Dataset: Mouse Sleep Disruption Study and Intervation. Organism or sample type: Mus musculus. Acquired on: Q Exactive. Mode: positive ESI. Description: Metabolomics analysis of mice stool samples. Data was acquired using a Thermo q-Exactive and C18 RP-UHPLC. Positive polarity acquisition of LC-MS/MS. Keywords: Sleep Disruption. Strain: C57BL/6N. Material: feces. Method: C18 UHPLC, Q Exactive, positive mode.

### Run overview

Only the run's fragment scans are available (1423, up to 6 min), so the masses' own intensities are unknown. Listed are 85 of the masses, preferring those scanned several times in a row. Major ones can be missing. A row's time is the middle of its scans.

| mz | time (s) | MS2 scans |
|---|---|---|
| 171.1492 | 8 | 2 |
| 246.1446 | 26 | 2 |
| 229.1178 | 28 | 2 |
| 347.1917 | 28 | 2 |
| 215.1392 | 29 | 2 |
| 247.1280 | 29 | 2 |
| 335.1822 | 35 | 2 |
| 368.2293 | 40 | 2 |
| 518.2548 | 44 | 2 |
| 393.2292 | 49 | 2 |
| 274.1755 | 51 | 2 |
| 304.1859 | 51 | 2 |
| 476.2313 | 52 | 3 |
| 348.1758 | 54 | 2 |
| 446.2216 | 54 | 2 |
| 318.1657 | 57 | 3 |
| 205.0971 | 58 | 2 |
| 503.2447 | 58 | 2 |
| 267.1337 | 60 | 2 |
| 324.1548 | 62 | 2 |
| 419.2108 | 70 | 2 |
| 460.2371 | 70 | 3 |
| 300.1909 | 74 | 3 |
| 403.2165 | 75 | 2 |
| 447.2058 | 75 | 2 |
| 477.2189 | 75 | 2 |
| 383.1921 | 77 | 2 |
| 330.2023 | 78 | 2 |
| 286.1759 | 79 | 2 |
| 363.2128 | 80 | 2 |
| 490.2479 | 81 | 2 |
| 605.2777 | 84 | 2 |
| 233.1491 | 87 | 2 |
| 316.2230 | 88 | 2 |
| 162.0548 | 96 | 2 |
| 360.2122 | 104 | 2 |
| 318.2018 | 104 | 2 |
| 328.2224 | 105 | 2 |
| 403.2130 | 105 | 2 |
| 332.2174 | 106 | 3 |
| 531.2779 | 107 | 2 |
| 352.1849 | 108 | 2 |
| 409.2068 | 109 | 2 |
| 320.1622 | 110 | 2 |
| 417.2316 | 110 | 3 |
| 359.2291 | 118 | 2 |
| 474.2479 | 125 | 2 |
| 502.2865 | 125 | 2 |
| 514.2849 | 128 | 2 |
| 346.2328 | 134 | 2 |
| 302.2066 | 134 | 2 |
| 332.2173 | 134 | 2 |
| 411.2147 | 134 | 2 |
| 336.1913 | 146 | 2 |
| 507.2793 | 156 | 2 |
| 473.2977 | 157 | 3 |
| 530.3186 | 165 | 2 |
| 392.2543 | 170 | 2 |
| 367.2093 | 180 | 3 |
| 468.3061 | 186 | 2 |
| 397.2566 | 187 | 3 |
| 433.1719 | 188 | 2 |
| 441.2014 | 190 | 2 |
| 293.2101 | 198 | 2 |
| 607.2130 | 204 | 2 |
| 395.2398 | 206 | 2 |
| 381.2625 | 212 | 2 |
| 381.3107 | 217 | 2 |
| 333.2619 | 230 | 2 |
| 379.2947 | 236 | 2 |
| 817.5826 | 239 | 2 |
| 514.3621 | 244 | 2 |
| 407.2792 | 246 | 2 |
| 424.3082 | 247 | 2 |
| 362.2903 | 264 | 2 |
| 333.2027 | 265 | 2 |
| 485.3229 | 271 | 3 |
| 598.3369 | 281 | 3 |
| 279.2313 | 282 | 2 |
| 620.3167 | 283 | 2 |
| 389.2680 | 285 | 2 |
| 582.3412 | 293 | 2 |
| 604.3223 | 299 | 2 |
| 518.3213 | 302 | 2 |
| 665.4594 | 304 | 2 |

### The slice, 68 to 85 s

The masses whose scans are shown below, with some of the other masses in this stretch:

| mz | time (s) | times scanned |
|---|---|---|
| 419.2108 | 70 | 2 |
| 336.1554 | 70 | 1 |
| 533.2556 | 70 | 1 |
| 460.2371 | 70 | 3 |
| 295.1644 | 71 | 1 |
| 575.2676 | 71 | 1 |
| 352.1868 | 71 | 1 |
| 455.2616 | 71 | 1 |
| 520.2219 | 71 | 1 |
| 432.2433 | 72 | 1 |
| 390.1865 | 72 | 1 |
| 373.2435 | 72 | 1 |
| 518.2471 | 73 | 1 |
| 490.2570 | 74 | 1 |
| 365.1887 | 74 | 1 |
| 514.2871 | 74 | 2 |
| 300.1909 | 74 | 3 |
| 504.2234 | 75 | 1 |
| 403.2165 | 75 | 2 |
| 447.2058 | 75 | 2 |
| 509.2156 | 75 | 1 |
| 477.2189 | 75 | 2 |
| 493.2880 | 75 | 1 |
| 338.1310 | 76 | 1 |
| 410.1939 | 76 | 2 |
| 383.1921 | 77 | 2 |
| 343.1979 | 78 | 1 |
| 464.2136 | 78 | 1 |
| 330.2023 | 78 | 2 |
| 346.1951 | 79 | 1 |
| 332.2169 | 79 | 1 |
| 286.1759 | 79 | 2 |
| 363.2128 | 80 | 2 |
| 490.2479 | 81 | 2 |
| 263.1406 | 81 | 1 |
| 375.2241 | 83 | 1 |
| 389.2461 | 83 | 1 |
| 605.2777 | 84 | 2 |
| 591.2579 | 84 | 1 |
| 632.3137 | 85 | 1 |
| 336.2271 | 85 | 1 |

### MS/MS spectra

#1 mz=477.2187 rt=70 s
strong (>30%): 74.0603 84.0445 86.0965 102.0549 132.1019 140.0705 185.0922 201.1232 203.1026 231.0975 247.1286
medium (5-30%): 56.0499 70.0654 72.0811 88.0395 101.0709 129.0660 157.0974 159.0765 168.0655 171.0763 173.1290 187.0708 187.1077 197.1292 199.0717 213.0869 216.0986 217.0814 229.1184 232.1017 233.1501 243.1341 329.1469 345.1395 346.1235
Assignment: Likely formula C19H32N4O10 ([M+H]+, ion C19H33N4O10+).
Assigned peaks: 346.1235 = C13H20N3O8+ (C6H13NO2 lost); 345.1395 = C13H21N4O7+ (C6H12O3 lost); 247.1286 = C10H19N2O5+; 243.1341 = C11H19N2O4+; 233.1501 = C10H21N2O4+; 231.0975 = C9H15N2O5+; 229.1184 = C10H17N2O4+; 217.0814 = C8H13N2O5+; 216.0986 = C8H14N3O4+; 213.0869 = C9H13N2O4+; 203.1026 = C8H15N2O4+; 201.1232 = C9H17N2O3+; 199.0717 = C8H11N2O4+; 197.1292 = C10H17N2O2+; 187.1077 = C8H15N2O3+; 187.0708 = C7H11N2O4+; 185.0922 = C8H13N2O3+; 173.1290 = C8H17N2O2+; 171.0763 = C7H11N2O3+; 168.0655 = C8H10NO3+; 159.0765 = C6H11N2O3+; 157.0974 = C7H13N2O2+; 140.0705 = C7H10NO2+; 132.1019 = C6H14NO2+; 129.0660 = C5H9N2O2+; 102.0549 = C4H8NO2+; 101.0709 = C4H9N2O+; 88.0395 = C3H6NO2+; 86.0965 = C5H12N+; 84.0445 = C4H6NO+; 74.0603 = C3H8NO+; 72.0811 = C4H10N+; 70.0654 = C4H8N+; 56.0499 = C3H6N+

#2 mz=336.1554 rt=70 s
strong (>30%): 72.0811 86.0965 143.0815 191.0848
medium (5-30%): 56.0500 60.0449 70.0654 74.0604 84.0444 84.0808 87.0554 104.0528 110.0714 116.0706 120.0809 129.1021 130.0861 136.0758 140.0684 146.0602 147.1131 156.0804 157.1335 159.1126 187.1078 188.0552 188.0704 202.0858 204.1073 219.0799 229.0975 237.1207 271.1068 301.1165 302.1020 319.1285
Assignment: Ranked ion formulas (unconfirmed): C16H22N3O5+ 0.81. If right, neutral C16H21N3O5, [M+H]+. If C16H22N3O5+: fragments: 319.1285 C16H19N2O5+, 301.1165 C16H17N2O4+, 271.1068 C15H15N2O3+, 229.0975 C13H13N2O2+, 202.0858 C12H12NO2+, 191.0848 C15H11+, 188.0704 C11H10NO2+, 188.0552 C7H10NO5+, 187.1078 C8H15N2O3+, 159.1126 C7H15N2O2+, 157.1335 C8H17N2O+, 156.0804 C11H10N+, 147.1131 C6H15N2O2+, 146.0602 C9H8NO+, 143.0815 C6H11N2O2+, 136.0758 C8H10NO+, 130.0861 C6H12NO2+, 116.0706 C5H10NO2+, 110.0714 C5H8N3+, 87.0554 C3H7N2O+, 86.0965 C5H12N+, 84.0808 C5H10N+, 84.0444 C4H6NO+, 74.0604 C3H8NO+, 72.0811 C4H10N+, 70.0654 C4H8N+, 60.0449 C2H6NO+, 56.0500 C3H6N+.

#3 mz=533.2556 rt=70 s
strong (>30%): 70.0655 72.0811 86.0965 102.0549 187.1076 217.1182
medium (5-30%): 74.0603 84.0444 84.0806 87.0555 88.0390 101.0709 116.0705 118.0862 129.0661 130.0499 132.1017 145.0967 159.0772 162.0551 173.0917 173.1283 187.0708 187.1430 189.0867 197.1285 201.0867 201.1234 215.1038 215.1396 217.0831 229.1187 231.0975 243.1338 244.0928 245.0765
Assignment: Ranked ion formulas (unconfirmed): C20H41N2O14+ 0.16. Low-mass fragments fit 173.0917 C7H13N2O3+, 145.0967 C6H13N2O2+, 130.0499 C5H8NO3+, 118.0862 C5H12NO2+, 116.0705 C5H10NO2+, 102.0549 C4H8NO2+, 101.0709 C4H9N2O+, 88.0390 C3H6NO2+, 87.0555 C3H7N2O+, 86.0965 C5H12N+, 84.0806 C5H10N+, 84.0444 C4H6NO+, 74.0603 C3H8NO+, 72.0811 C4H10N+, 70.0655 C4H8N+.

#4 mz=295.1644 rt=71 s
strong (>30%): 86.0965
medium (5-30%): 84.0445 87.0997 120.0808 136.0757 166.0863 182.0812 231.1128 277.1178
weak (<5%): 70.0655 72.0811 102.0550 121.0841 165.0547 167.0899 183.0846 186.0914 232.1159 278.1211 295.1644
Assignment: Tentatively H-Leu-Tyr-OH, CC(C)CC(N)C(=O)NC(Cc1ccc(O)cc1)C(=O)O or a related isomer (C15H22N2O4, [M+H]+). Class: Carboxylic acids and derivatives.
Assigned peaks: 295.1644 = C15H23N2O4+ precursor; 231.1128 = C13H15N2O2+; 182.0812 = C9H12NO3+ (C6H11NO lost); 166.0863 = C9H12NO2+ (C6H11NO2 lost); 165.0547 = C9H9O3+ (C6H14N2O lost); 136.0757 = C8H10NO+ (C7H13NO3 lost); 86.0965 = C5H12N+; 84.0445 = C4H6NO+

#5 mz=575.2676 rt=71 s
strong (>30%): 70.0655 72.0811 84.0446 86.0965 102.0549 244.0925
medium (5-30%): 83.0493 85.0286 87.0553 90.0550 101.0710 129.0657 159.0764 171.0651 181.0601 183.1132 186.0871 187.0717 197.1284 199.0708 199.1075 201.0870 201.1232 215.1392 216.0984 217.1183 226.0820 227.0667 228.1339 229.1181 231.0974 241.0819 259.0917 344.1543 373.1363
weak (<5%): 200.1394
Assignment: Low-mass fragments fit 129.0657 C5H9N2O2+, 102.0549 C4H8NO2+, 101.0710 C4H9N2O+, 90.0550 C3H8NO2+, 87.0553 C3H7N2O+, 86.0965 C5H12N+, 85.0286 C4H5O2+, 84.0446 C4H6NO+, 72.0811 C4H10N+, 70.0655 C4H8N+.

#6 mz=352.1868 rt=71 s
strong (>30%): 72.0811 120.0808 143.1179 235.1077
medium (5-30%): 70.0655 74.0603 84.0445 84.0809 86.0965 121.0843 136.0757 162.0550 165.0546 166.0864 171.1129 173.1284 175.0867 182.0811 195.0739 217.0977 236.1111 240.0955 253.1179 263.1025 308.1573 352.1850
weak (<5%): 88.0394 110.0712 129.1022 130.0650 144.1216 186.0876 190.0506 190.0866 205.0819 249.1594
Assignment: Likely formula C17H25N3O5 ([M+H]+, ion C17H26N3O5+).
Assigned peaks: 352.1850 = C17H26N3O5+ precursor; 263.1025 = C13H15N2O4+ (C4H11NO lost); 253.1179 = C12H17N2O4+ (C5H9NO lost); 249.1594 = C14H21N2O2+ (C3H5NO3 lost); 235.1077 = C12H15N2O3+ (C5H11NO2 lost); 217.0977 = C12H13N2O2+ (C5H13NO3 lost); 205.0819 = C7H13N2O5+ (C10H13N lost); 182.0811 = C9H12NO3+ (C8H14N2O2 lost); 175.0867 = C10H11N2O+ (C7H15NO4 lost); 173.1284 = C8H17N2O2+ (C9H9NO3 lost); 171.1129 = C8H15N2O2+ (C9H11NO3 lost); 166.0864 = C9H12NO2+ (C8H14N2O3 lost); 165.0546 = C9H9O3+ (C8H17N3O2 lost); 162.0550 = C9H8NO2+ (C8H18N2O3 lost); 143.1179 = C7H15N2O+; 136.0757 = C8H10NO+; 130.0650 = C9H8N+; 110.0712 = C5H8N3+; 88.0394 = C3H6NO2+; 86.0965 = C5H12N+; 84.0809 = C5H10N+; 84.0445 = C4H6NO+; 74.0603 = C3H8NO+; 72.0811 = C4H10N+; 70.0655 = C4H8N+

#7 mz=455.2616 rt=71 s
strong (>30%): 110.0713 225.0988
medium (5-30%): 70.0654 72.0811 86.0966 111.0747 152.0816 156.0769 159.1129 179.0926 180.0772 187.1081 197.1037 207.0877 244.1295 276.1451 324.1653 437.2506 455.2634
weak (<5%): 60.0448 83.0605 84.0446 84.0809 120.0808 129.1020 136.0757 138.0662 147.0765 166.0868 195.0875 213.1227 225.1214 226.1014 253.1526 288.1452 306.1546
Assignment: Tentative composition C20H35N6O6+. Class: Polypeptides.
Assigned peaks: 455.2634 = C20H35N6O6+ precursor; 437.2506 = C20H33N6O5+ (H2O lost); 324.1653 = C14H22N5O4+ (C6H13NO2 lost); 288.1452 = C13H22NO6+ (C7H13N5 lost); 244.1295 = C10H18N3O4+; 225.0988 = C9H13N4O3+; 213.1227 = C10H17N2O3+; 207.0877 = C9H11N4O2+; 197.1037 = C8H13N4O2+; 187.1081 = C8H15N2O3+; 180.0772 = C8H10N3O2+; 179.0926 = C8H11N4O+; 159.1129 = C7H15N2O2+; 156.0769 = C6H10N3O2+; 152.0816 = C7H10N3O+; 110.0713 = C5H8N3+; 86.0966 = C5H12N+; 72.0811 = C4H10N+; 70.0654 = C4H8N+

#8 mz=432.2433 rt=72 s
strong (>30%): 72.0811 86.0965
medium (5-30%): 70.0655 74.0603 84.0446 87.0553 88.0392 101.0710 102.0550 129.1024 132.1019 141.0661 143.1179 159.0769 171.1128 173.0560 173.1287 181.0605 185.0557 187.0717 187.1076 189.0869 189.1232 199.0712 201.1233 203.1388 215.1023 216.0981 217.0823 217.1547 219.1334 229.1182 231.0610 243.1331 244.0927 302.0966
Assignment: Likely formula C18H33N5O7 ([M+H]+, ion C18H34N5O7+). A better scan would help confirm this.
Assigned peaks: 302.0966 = C11H16N3O7+ (C7H18N2 lost); 244.0927 = C9H14N3O5+ (C9H20N2O2 lost); 243.1331 = C11H19N2O4+ (C7H15N3O3 lost); 231.0610 = C8H11N2O6+; 229.1182 = C10H17N2O4+; 219.1334 = C9H19N2O4+; 217.1547 = C10H21N2O3+; 217.0823 = C8H13N2O5+; 216.0981 = C8H14N3O4+; 215.1023 = C9H15N2O4+; 203.1388 = C9H19N2O3+; 201.1233 = C9H17N2O3+; 199.0712 = C8H11N2O4+; 189.1232 = C8H17N2O3+; 189.0869 = C7H13N2O4+; 187.1076 = C8H15N2O3+; 187.0717 = C7H11N2O4+; 185.0557 = C7H9N2O4+; 181.0605 = C8H9N2O3+; 173.1287 = C8H17N2O2+; 173.0560 = C6H9N2O4+; 171.1128 = C8H15N2O2+; 159.0769 = C6H11N2O3+; 143.1179 = C7H15N2O+; 141.0661 = C6H9N2O2+; 132.1019 = C6H14NO2+; 102.0550 = C4H8NO2+; 101.0710 = C4H9N2O+; 88.0392 = C3H6NO2+; 87.0553 = C3H7N2O+; 86.0965 = C5H12N+; 84.0446 = C4H6NO+; 74.0603 = C3H8NO+; 72.0811 = C4H10N+; 70.0655 = C4H8N+

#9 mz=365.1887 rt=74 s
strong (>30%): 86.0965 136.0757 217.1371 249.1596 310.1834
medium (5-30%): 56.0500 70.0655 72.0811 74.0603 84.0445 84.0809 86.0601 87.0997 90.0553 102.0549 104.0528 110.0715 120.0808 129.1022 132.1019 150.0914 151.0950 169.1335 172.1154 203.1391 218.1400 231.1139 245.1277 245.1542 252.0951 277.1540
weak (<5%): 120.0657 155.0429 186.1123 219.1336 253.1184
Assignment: Ranked ion formulas (unconfirmed): C19H29N2O3S+ 0.36. Low-mass fragments fit 102.0549 C4H8NO2+, 90.0553 C3H8NO2+, 86.0965 C5H12N+, 86.0601 C4H8NO+, 84.0809 C5H10N+, 84.0445 C4H6NO+, 74.0603 C3H8NO+, 72.0811 C4H10N+, 70.0655 C4H8N+, 56.0500 C3H6N+.

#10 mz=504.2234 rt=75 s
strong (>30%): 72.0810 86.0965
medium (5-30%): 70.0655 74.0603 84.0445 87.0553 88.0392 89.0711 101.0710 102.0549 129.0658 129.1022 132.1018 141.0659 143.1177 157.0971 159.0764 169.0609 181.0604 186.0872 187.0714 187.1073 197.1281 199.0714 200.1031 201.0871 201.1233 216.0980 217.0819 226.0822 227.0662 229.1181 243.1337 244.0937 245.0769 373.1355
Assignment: Low-mass fragments fit 102.0549 C4H8NO2+, 101.0710 C4H9N2O+, 89.0711 C3H9N2O+, 88.0392 C3H6NO2+, 87.0553 C3H7N2O+, 86.0965 C5H12N+, 84.0445 C4H6NO+, 74.0603 C3H8NO+, 72.0810 C4H10N+, 70.0655 C4H8N+.

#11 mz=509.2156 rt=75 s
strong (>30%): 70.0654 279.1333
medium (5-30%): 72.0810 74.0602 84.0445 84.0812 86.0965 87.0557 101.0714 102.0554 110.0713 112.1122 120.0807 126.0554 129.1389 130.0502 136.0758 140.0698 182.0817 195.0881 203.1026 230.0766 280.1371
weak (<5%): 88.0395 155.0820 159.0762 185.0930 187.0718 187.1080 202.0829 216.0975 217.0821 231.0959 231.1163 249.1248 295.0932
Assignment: Low-mass fragments fit 130.0502 C5H8NO3+, 129.1389 C7H17N2+, 126.0554 C6H8NO2+, 112.1122 C7H14N+, 102.0554 C4H8NO2+, 101.0714 C4H9N2O+, 87.0557 C3H7N2O+, 86.0965 C5H12N+, 84.0812 C5H10N+, 84.0445 C4H6NO+, 74.0602 C3H8NO+, 72.0810 C4H10N+, 70.0654 C4H8N+.

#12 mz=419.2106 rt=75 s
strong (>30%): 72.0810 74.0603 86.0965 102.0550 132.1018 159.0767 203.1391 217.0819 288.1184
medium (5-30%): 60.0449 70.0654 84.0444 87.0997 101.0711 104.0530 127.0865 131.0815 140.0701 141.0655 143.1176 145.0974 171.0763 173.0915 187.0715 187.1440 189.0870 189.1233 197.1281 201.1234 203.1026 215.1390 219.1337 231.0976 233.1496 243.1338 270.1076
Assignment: Likely formula C17H30N4O8 ([M+H]+, ion C17H31N4O8+).
Assigned peaks: 288.1184 = C11H18N3O6+ (C6H13NO2 lost); 270.1076 = C11H16N3O5+ (C6H15NO3 lost); 243.1338 = C11H19N2O4+ (C6H12N2O4 lost); 233.1496 = C10H21N2O4+ (C7H10N2O4 lost); 231.0976 = C9H15N2O5+ (C8H16N2O3 lost); 219.1337 = C9H19N2O4+; 217.0819 = C8H13N2O5+; 215.1390 = C10H19N2O3+; 203.1391 = C9H19N2O3+; 203.1026 = C8H15N2O4+; 201.1234 = C9H17N2O3+; 197.1281 = C10H17N2O2+; 189.1233 = C8H17N2O3+; 189.0870 = C7H13N2O4+; 187.1440 = C9H19N2O2+; 187.0715 = C7H11N2O4+; 173.0915 = C7H13N2O3+; 171.0763 = C7H11N2O3+; 159.0767 = C6H11N2O3+; 145.0974 = C6H13N2O2+; 143.1176 = C7H15N2O+; 141.0655 = C6H9N2O2+; 140.0701 = C7H10NO2+; 132.1018 = C6H14NO2+; 131.0815 = C5H11N2O2+; 127.0865 = C6H11N2O+; 102.0550 = C4H8NO2+; 101.0711 = C4H9N2O+; 86.0965 = C5H12N+; 84.0444 = C4H6NO+; 74.0603 = C3H8NO+; 72.0810 = C4H10N+; 70.0654 = C4H8N+; 60.0449 = C2H6NO+

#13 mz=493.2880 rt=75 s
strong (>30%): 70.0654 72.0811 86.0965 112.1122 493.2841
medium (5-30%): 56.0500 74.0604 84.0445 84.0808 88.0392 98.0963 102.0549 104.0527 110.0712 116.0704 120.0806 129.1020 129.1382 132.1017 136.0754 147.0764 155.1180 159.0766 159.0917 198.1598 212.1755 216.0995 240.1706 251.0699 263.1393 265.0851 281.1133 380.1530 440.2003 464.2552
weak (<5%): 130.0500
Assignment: Low-mass fragments fit 159.0917 C10H11N2+, 130.0500 C5H8NO3+, 129.1382 C7H17N2+, 116.0704 C5H10NO2+, 112.1122 C7H14N+, 102.0549 C4H8NO2+, 98.0963 C6H12N+, 88.0392 C3H6NO2+, 86.0965 C5H12N+, 84.0808 C5H10N+, 84.0445 C4H6NO+, 74.0604 C3H8NO+, 72.0811 C4H10N+, 70.0654 C4H8N+, 56.0500 C3H6N+.

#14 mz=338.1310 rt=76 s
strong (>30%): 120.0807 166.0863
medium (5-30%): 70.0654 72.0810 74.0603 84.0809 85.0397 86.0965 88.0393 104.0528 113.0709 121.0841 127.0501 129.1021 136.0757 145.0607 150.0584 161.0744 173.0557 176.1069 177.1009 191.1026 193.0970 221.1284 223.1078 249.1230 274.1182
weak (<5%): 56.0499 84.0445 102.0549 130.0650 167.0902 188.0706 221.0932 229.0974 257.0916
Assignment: Tentatively Asp-Gly-Phe, NC(CC(=O)O)C(=O)NCC(=O)NC(Cc1ccccc1)C(=O)O or a related isomer (C15H19N3O6, [M+H]+).
Assigned peaks: 274.1182 = C14H16N3O3+ (CH2O2 + H2O lost); 249.1230 = C13H17N2O3+ (C2H3NO3 lost); 229.0974 = C13H13N2O2+ (C2H7NO4 lost); 223.1078 = C11H15N2O3+ (C4H5NO3 lost); 221.1284 = C12H17N2O2+ (C3H3NO4 lost); 193.0970 = C10H13N2O2+ (C5H7NO4 lost); 191.1026 = C7H15N2O4+ (C8H5NO2 lost); 188.0706 = C11H10NO2+ (C4H10N2O4 lost); 176.1069 = C11H14NO+ (C4H6N2O5 lost); 173.0557 = C6H9N2O4+ (C9H11NO2 lost); 166.0863 = C9H12NO2+ (C6H8N2O4 lost); 145.0607 = C5H9N2O3+ (C10H11NO3 lost); 136.0757 = C8H10NO+; 130.0650 = C9H8N+; 127.0501 = C5H7N2O2+; 113.0709 = C5H9N2O+; 88.0393 = C3H6NO2+; 86.0965 = C5H12N+; 85.0397 = C3H5N2O+; 84.0809 = C5H10N+; 84.0445 = C4H6NO+; 74.0603 = C3H8NO+; 72.0810 = C4H10N+; 70.0654 = C4H8N+; 56.0499 = C3H6N+

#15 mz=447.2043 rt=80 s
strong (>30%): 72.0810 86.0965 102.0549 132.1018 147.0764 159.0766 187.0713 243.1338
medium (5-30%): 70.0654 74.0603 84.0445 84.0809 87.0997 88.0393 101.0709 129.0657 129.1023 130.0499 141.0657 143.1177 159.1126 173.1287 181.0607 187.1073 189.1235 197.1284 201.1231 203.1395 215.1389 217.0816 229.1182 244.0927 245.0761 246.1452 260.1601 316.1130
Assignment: Likely formula C18H30N4O9 ([M+H]+, ion C18H31N4O9+). A better scan would help confirm this.
Assigned peaks: 316.1130 = C12H18N3O7+ (C6H13NO2 lost); 260.1601 = C11H22N3O4+ (C7H9NO5 lost); 246.1452 = C10H20N3O4+; 245.0761 = C9H13N2O6+; 244.0927 = C9H14N3O5+; 243.1338 = C11H19N2O4+; 229.1182 = C10H17N2O4+; 217.0816 = C8H13N2O5+; 215.1389 = C10H19N2O3+; 203.1395 = C9H19N2O3+; 201.1231 = C9H17N2O3+; 197.1284 = C10H17N2O2+; 189.1235 = C8H17N2O3+; 187.1073 = C8H15N2O3+; 187.0713 = C7H11N2O4+; 181.0607 = C8H9N2O3+; 173.1287 = C8H17N2O2+; 159.1126 = C7H15N2O2+; 159.0766 = C6H11N2O3+; 147.0764 = C5H11N2O3+; 143.1177 = C7H15N2O+; 141.0657 = C6H9N2O2+; 132.1018 = C6H14NO2+; 130.0499 = C5H8NO3+; 129.0657 = C5H9N2O2+; 102.0549 = C4H8NO2+; 101.0709 = C4H9N2O+; 88.0393 = C3H6NO2+; 86.0965 = C5H12N+; 84.0809 = C5H10N+; 84.0445 = C4H6NO+; 74.0603 = C3H8NO+; 72.0810 = C4H10N+; 70.0654 = C4H8N+

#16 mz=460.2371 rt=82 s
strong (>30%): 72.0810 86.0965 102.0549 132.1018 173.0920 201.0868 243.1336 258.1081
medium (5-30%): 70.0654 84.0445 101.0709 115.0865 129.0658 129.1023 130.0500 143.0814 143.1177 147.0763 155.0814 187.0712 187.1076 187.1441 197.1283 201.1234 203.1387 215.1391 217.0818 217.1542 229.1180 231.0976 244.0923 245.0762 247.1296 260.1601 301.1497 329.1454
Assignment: Likely formula C19H33N5O8 ([M+H]+, ion C19H34N5O8+). A better scan would help confirm this.
Assigned peaks: 329.1454 = C13H21N4O6+ (C6H13NO2 lost); 301.1497 = C12H21N4O5+ (C7H13NO3 lost); 260.1601 = C11H22N3O4+; 258.1081 = C10H16N3O5+; 247.1296 = C10H19N2O5+; 245.0762 = C9H13N2O6+; 244.0923 = C9H14N3O5+; 243.1336 = C11H19N2O4+; 231.0976 = C9H15N2O5+; 229.1180 = C10H17N2O4+; 217.1542 = C10H21N2O3+; 217.0818 = C8H13N2O5+; 215.1391 = C10H19N2O3+; 203.1387 = C9H19N2O3+; 201.1234 = C9H17N2O3+; 201.0868 = C8H13N2O4+; 197.1283 = C10H17N2O2+; 187.1441 = C9H19N2O2+; 187.1076 = C8H15N2O3+; 187.0712 = C7H11N2O4+; 173.0920 = C7H13N2O3+; 155.0814 = C7H11N2O2+; 147.0763 = C5H11N2O3+; 143.1177 = C7H15N2O+; 143.0814 = C6H11N2O2+; 132.1018 = C6H14NO2+; 130.0500 = C5H8NO3+; 129.0658 = C5H9N2O2+; 115.0865 = C5H11N2O+; 102.0549 = C4H8NO2+; 101.0709 = C4H9N2O+; 86.0965 = C5H12N+; 84.0445 = C4H6NO+; 72.0810 = C4H10N+; 70.0654 = C4H8N+

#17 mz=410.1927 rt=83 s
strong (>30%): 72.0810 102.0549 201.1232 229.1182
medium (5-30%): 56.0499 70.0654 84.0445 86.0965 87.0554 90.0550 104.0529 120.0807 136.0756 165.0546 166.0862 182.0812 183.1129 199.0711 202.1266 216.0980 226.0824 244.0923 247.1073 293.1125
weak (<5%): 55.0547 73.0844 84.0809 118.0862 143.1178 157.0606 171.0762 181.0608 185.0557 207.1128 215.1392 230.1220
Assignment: Likely formula C19H27N3O7 ([M+H]+, ion C19H28N3O7+).
Ranked candidates for C19H27N3O7 [M+H]+: Val-Glu-Tyr, CC(C)C(N)C(=O)NC(CCC(=O)O)C(=O)NC(Cc1ccc(O)cc1)C(=O)O, p=0.15; Glu-Val-Tyr, CC(C)C(NC(=O)C(N)CCC(=O)O)C(=O)NC(Cc1ccc(O)cc1)C(=O)O, p=0.09; none of these, p=0.76
Assigned peaks: 293.1125 = C14H17N2O5+ (C5H11NO2 lost); 247.1073 = C13H15N2O3+ (C6H13NO4 lost); 244.0923 = C9H14N3O5+ (C10H14O2 lost); 229.1182 = C10H17N2O4+ (C9H11NO3 lost); 226.0824 = C9H12N3O4+ (C10H16O3 lost); 216.0980 = C8H14N3O4+ (C11H14O3 lost); 215.1392 = C10H19N2O3+ (C9H9NO4 lost); 201.1232 = C9H17N2O3+; 199.0711 = C8H11N2O4+; 185.0557 = C7H9N2O4+; 183.1129 = C9H15N2O2+; 182.0812 = C9H12NO3+; 181.0608 = C8H9N2O3+; 171.0762 = C7H11N2O3+; 166.0862 = C9H12NO2+; 165.0546 = C9H9O3+; 157.0606 = C6H9N2O3+; 136.0756 = C8H10NO+; 102.0549 = C4H8NO2+; 90.0550 = C3H8NO2+; 87.0554 = C3H7N2O+; 86.0965 = C5H12N+; 84.0445 = C4H6NO+; 72.0810 = C4H10N+; 70.0654 = C4H8N+; 56.0499 = C3H6N+

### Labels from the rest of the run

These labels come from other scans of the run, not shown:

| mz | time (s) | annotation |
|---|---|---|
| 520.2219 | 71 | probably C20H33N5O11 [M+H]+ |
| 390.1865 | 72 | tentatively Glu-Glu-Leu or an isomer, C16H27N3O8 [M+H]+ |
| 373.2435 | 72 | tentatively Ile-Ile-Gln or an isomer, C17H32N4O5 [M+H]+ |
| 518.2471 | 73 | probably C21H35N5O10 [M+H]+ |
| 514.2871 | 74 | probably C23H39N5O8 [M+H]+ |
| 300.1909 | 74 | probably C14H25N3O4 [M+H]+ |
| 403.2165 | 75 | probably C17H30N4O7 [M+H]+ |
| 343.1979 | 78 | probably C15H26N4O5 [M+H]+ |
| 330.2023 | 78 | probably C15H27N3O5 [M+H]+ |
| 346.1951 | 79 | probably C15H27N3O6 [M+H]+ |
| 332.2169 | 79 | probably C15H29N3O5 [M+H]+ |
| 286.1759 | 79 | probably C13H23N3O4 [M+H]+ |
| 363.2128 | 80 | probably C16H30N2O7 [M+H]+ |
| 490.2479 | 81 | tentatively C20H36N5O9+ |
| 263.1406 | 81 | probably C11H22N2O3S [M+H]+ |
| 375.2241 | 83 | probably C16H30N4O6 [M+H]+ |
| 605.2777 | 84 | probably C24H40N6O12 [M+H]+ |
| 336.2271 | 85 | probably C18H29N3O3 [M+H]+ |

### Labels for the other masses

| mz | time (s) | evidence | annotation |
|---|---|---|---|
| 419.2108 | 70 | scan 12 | probably C17H30N4O8 [M+H]+ |
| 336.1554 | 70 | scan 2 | unassigned |
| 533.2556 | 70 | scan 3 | unassigned |
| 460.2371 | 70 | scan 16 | probably C19H33N5O8 [M+H]+ |
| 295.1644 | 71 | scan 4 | tentatively H-Leu-Tyr-OH or an isomer, C15H22N2O4 [M+H]+ |
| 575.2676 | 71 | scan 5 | unassigned |
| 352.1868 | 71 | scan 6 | probably C17H25N3O5 [M+H]+ |
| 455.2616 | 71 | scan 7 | tentatively C20H35N6O6+ |
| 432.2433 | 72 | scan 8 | probably C18H33N5O7 [M+H]+ |
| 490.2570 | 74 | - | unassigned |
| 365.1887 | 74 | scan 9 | unassigned |
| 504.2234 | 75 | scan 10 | unassigned |
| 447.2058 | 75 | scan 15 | probably C18H30N4O9 [M+H]+ |
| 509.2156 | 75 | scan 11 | unassigned |
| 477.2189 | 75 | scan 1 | probably C19H32N4O10 [M+H]+ |
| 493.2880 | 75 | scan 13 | unassigned |
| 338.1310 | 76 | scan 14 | tentatively Asp-Gly-Phe or an isomer, C15H19N3O6 [M+H]+ |
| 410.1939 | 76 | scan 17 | probably C19H27N3O7 [M+H]+ |
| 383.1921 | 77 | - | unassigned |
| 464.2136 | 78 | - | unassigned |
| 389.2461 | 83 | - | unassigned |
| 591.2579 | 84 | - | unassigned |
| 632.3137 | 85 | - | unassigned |